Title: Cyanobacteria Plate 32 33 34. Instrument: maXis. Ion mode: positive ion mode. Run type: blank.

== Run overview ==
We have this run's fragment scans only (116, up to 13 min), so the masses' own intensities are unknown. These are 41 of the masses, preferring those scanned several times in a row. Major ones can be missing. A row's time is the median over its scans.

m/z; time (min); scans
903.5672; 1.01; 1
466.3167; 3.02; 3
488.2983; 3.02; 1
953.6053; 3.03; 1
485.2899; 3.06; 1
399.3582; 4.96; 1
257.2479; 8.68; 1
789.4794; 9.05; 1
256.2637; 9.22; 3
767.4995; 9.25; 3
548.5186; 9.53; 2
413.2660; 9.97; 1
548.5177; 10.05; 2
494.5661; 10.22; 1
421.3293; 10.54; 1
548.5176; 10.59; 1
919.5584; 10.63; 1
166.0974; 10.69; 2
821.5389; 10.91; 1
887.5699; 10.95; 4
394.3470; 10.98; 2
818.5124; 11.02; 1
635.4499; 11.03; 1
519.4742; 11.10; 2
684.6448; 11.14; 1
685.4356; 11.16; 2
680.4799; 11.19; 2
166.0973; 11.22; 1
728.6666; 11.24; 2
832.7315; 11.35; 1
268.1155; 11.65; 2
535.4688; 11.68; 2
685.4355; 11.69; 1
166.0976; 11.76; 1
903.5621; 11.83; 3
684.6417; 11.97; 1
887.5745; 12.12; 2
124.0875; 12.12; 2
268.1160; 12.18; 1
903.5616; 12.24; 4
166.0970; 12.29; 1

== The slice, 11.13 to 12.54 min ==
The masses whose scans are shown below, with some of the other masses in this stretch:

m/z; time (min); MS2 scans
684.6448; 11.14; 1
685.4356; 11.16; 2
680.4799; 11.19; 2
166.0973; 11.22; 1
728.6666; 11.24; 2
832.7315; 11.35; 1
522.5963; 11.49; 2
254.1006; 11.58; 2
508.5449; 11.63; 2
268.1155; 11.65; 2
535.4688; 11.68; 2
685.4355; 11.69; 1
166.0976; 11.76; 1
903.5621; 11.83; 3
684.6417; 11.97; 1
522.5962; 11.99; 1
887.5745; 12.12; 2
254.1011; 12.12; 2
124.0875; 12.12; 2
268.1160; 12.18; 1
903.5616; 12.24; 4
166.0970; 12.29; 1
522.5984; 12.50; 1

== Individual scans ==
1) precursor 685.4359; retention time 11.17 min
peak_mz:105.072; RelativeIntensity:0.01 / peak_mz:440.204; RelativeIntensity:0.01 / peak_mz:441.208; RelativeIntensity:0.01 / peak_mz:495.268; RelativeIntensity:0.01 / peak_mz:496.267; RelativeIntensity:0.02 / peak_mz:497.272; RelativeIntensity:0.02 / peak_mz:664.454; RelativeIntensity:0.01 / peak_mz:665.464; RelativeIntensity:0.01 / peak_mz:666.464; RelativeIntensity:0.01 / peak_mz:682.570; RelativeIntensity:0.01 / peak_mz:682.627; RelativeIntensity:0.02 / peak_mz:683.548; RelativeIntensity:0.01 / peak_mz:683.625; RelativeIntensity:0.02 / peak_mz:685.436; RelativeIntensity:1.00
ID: Ion formula probably C42H63NaO4P+. Another ion of the same compound would help confirm this.

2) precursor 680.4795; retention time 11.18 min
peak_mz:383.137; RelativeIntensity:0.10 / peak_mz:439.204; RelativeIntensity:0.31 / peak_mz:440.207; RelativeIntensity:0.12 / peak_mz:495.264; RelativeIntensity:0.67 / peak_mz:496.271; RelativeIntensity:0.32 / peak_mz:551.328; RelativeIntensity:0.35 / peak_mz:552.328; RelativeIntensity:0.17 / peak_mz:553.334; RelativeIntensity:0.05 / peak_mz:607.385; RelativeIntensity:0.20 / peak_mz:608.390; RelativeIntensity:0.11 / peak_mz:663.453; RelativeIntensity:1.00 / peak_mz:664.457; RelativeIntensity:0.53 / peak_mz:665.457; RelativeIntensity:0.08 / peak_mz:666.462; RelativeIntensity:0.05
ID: [M+NH4]+ of C42H63O4P, probably Tris(2,4-di-tert-butylphenyl)phosphate, CC(C)(C)c1ccc(OP(=O)(Oc2ccc(C(C)(C)C)cc2C(C)(C)C)Oc2ccc(C(C)(C)C)cc2C(C)(C)C)c(C(C)(C)C)c1. Confidence 0.79.
Candidates for C42H63O4P [M+NH4]+, with the chance of each:
- Tris(2,4-di-tert-butylphenyl)phosphate, CC(C)(C)c1ccc(OP(=O)(Oc2ccc(C(C)(C)C)cc2C(C)(C)C)Oc2ccc(C(C)(C)C)cc2C(C)(C)C)c(C(C)(C)C)c1: 79%
- none of these: 21%
Peak assignments:
- 439.204 = C26H32O4P+
- 495.264 = C30H40O4P+
- 496.271 = C30H41O4P+•
- 551.328 = C34H48O4P+
- 608.390 = C37H55NO4P+ (loss of C5H12)
- 663.453 = C42H64O4P+ (loss of NH3)
- 664.457 = C42H65O4P+•

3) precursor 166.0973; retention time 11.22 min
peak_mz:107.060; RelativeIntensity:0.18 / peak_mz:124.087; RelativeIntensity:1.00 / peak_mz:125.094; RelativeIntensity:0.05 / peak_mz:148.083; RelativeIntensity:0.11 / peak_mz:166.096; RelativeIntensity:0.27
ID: Ion formula probably C8H12N3O+. Confidence 0.65.
Candidates for C8H11N3O [M+H]+, with the chance of each:
- N-(4,6-dimethylpyrimidin-2-yl)acetamide, CC(=O)Nc1nc(C)cc(C)n1: 5%
- N-(2,4-diaminophenyl)acetamide, CC(=O)Nc1ccc(N)cc1N: 5%
- none of these: 90%
Peak assignments:
- 107.060 = C6H7N2+ (loss of C2H5NO)
- 124.087 = C6H10N3+ (loss of C2H2O)
- 166.096 = C8H12N3O+ (precursor)

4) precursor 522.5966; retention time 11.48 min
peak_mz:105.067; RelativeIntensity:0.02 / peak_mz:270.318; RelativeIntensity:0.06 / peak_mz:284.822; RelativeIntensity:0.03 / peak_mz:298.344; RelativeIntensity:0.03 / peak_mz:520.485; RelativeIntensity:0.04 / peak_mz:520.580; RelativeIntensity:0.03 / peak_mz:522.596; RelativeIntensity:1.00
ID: The ion is C36H76N+. This scan alone may not settle the call.

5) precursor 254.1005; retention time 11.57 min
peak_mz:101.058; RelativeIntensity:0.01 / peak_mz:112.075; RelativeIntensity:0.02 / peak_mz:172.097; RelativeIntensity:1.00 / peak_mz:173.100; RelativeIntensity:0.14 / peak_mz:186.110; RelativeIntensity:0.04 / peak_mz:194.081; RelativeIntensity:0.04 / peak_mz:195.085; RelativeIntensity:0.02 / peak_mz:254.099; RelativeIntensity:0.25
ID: C10H17NNaO5+; most likely C10H17NO5 as [M+Na]+. No structure assigned. Confidence 0.91.
Candidates for C10H17NO5 [M+Na]+, with the chance of each:
- 2-[acetyl(2-acetyloxyethyl)amino]ethyl acetate, CC(=O)OCCN(CCOC(C)=O)C(C)=O: 42%
- (2-acetamido-3-acetyloxybutyl) acetate, CC(=O)NC(COC(C)=O)C(C)OC(C)=O: 4%
- CC(=O)OCC(COC(C)=O)N(C)C(C)=O (in silico): 3%
- none of these: 51%
Peak assignments:
- 172.097 = C8H14NO3+ (loss of C2H3NaO2)
- 254.099 = C10H17NNaO5+ (precursor)

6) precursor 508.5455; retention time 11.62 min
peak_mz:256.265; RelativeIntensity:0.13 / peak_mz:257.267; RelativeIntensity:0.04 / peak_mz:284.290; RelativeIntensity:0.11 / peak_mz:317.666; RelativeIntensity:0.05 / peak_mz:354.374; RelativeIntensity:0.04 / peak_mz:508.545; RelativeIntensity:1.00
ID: [M+H]+ of C34H69NO; a weak lead is N-octadecylhexadecanamide, CCCCCCCCCCCCCCCCCCNC(=O)CCCCCCCCCCCCCCC or something close to it.

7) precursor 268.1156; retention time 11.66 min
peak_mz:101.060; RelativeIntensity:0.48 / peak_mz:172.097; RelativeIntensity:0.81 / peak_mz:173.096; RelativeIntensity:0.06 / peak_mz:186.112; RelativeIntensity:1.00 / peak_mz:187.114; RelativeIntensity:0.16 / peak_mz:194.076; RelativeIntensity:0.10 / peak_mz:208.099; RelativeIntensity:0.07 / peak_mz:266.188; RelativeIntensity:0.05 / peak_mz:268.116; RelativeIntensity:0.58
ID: C11H19NNaO5+; most likely C11H19NO5 as [M+Na]+. No structure assigned. Confidence 0.96.
Candidates for C11H19NO5 [M+Na]+, with the chance of each:
- CCC(=O)OCCN(CCOC(C)=O)C(C)=O (in silico): 11%
- 2-[formyl(2-propanoyloxyethyl)amino]ethyl propanoate, CCC(=O)OCCN(C=O)CCOC(=O)CC: 9%
- none of these: 80%
Peak assignments:
- 101.060 = C5H9O2+
- 172.097 = C8H14NO3+ (loss of C3H5NaO2)
- 186.112 = C9H16NO3+ (loss of C2H3NaO2)
- 268.116 = C11H19NNaO5+ (precursor)

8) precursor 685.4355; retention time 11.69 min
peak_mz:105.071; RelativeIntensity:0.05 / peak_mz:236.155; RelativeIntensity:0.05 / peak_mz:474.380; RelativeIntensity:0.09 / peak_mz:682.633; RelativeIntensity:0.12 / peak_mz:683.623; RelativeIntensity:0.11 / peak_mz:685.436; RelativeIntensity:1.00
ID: Ion formula probably C42H63NaO4P+. Another ion of the same compound would help confirm this.

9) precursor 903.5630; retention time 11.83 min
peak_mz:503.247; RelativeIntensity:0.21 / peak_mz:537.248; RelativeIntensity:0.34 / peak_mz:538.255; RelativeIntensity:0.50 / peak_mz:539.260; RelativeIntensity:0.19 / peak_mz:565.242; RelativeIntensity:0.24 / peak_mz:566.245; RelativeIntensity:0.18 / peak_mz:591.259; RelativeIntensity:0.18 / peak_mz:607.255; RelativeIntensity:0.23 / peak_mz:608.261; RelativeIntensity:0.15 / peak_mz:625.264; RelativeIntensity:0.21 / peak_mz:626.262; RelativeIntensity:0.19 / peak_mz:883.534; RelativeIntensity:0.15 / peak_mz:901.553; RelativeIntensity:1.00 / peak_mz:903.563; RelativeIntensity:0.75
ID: C55H75N4O7+; most likely C55H74N4O7 as [M+H]+. No structure assigned. This scan alone may not settle the call. Confidence 0.73.
Candidates for C55H74N4O7 [M+H]+, with the chance of each:
- C=Cc1c(C)c2cc3nc(c4c5nc(cc6[nH]c(cc1[nH]2)c(C)c6CC)C(C)=C5C(=O)OC4(O)C(=O)OC)C(CCC(=O)OCC=C(C)CCCC(C)CCCC(C)CCCC(C)C)C3C: 38%
- none of these: 62%
Peak assignments:
- 503.247 = C25H35N4O7+
- 537.248 = C32H33N4O4+
- 565.242 = C33H33N4O5+
- 566.245 = C34H34N2O6+•
- 591.259 = C35H35N4O5+
- 607.255 = C35H35N4O6+
- 608.261 = C37H38NO7+
- 625.264 = C35H37N4O7+
- 903.563 = C55H75N4O7+ (precursor)

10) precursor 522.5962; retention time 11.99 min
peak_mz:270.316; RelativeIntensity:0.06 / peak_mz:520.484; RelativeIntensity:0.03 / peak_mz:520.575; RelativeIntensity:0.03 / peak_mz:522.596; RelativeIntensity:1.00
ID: The ion is C36H76N+.

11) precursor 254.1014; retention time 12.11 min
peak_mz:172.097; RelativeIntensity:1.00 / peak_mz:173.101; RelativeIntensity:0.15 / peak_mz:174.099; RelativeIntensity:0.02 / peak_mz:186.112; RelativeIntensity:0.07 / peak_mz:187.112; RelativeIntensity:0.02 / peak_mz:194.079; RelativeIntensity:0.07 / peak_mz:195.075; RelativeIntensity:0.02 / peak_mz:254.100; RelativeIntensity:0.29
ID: C10H17NNaO5+; most likely C10H17NO5 as [M+Na]+. No structure assigned. Confidence 0.91.
Candidates for C10H17NO5 [M+Na]+, with the chance of each:
- 2-[acetyl(2-acetyloxyethyl)amino]ethyl acetate, CC(=O)OCCN(CCOC(C)=O)C(C)=O: 42%
- (2-acetamido-3-acetyloxybutyl) acetate, CC(=O)NC(COC(C)=O)C(C)OC(C)=O: 4%
- CC(=O)OCC(COC(C)=O)N(C)C(C)=O (in silico): 3%
- none of these: 51%
Peak assignments:
- 172.097 = C8H14NO3+ (loss of C2H3NaO2)
- 186.112 = C9H16NO3+ (loss of CHNaO2)
- 194.079 = C8H13NNaO3+ (loss of C2H4O2)
- 254.100 = C10H17NNaO5+ (precursor)

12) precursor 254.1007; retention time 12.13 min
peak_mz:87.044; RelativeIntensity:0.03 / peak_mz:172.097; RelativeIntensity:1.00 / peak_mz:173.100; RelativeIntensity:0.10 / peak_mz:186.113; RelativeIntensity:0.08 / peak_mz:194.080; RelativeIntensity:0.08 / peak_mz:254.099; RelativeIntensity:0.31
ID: C10H17NNaO5+; most likely C10H17NO5 as [M+Na]+. No structure assigned. Confidence 0.91.
Candidates for C10H17NO5 [M+Na]+, with the chance of each:
- 2-[acetyl(2-acetyloxyethyl)amino]ethyl acetate, CC(=O)OCCN(CCOC(C)=O)C(C)=O: 42%
- (2-acetamido-3-acetyloxybutyl) acetate, CC(=O)NC(COC(C)=O)C(C)OC(C)=O: 4%
- CC(=O)OCC(COC(C)=O)N(C)C(C)=O (in silico): 3%
- none of these: 51%
Peak assignments:
- 172.097 = C8H14NO3+ (loss of C2H3NaO2)
- 186.113 = C9H16NO3+ (loss of CHNaO2)
- 194.080 = C8H13NNaO3+ (loss of C2H4O2)
- 254.099 = C10H17NNaO5+ (precursor)

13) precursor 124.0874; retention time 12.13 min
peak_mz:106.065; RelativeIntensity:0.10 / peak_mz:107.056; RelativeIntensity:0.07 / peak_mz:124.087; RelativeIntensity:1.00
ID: Ion formula probably C6H10N3+. This scan alone may not settle the call.

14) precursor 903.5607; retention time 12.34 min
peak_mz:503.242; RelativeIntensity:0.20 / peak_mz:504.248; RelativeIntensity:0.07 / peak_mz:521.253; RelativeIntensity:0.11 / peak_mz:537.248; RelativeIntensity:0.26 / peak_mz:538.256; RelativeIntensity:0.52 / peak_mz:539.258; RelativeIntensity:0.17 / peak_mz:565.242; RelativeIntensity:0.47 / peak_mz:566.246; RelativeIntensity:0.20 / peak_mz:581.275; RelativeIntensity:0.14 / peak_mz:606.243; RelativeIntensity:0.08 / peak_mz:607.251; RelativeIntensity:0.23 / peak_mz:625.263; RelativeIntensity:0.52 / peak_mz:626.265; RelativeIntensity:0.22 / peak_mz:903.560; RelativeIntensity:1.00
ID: C55H75N4O7+; most likely C55H74N4O7 as [M+H]+. No structure assigned. Confidence 0.72.
Candidates for C55H74N4O7 [M+H]+, with the chance of each:
- C=Cc1c(C)c2cc3nc(c4c5nc(cc6[nH]c(cc1[nH]2)c(C)c6CC)C(C)=C5C(=O)OC4(O)C(=O)OC)C(CCC(=O)OCC=C(C)CCCC(C)CCCC(C)CCCC(C)C)C3C: 53%
- none of these: 47%
Peak assignments:
- 537.248 = C32H33N4O4+
- 565.242 = C33H33N4O5+
- 581.275 = C34H37N4O5+
- 606.243 = C35H34N4O6+•
- 607.251 = C35H35N4O6+
- 625.263 = C35H37N4O7+
- 903.560 = C55H75N4O7+ (precursor)

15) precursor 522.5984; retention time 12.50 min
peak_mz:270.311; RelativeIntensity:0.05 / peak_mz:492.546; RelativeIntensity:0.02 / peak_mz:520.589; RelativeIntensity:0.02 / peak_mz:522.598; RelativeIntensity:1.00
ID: Ion formula probably C36H76N+. This scan alone may not settle the call.

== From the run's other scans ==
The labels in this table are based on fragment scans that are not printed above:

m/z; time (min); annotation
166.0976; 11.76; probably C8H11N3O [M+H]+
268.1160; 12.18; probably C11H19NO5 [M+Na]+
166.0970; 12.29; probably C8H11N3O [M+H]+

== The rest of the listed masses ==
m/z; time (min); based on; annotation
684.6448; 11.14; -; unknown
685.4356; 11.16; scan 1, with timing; probably [M+Na]+ of the molecule that gives 680.4799 (likely Tris(2,4-di-tert-butylphenyl)phosphate), usually a lab contaminant
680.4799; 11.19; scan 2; likely Tris(2,4-di-tert-butylphenyl)phosphate, C42H63O4P [M+NH4]+, usually a lab contaminant
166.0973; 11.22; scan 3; tentatively C8H12N3O+
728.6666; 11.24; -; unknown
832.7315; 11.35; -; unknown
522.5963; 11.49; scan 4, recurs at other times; probably C36H76N+ (perhaps background, or a peak's tail)
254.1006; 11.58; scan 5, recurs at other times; probably C10H17NO5 [M+Na]+ (perhaps background, or a peak's tail)
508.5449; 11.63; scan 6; tentatively N-octadecylhexadecanamide or an isomer, C34H69NO [M+H]+
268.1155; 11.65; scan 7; probably C11H19NO5 [M+Na]+
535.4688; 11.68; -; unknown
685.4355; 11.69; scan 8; tentatively C42H63NaO4P+
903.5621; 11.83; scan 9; probably C55H74N4O7 [M+H]+
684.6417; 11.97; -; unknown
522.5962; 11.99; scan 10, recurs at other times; probably C36H76N+ (perhaps background, or a peak's tail)
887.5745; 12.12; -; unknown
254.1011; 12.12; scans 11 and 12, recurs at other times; probably C10H17NO5 [M+Na]+ (perhaps background, or a peak's tail)
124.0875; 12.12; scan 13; tentatively C6H10N3+
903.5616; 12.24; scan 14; probably C55H74N4O7 [M+H]+
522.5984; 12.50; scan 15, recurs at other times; tentatively C36H76N+ (perhaps background, or a peak's tail)

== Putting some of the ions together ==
- At 11.19 min, 2 masses probably come from one molecule, likely Tris(2,4-di-tert-butylphenyl)phosphate (C42H63O4P), usually a lab contaminant: 680.4799 [M+NH4]+ and 685.4356 [M+Na]+.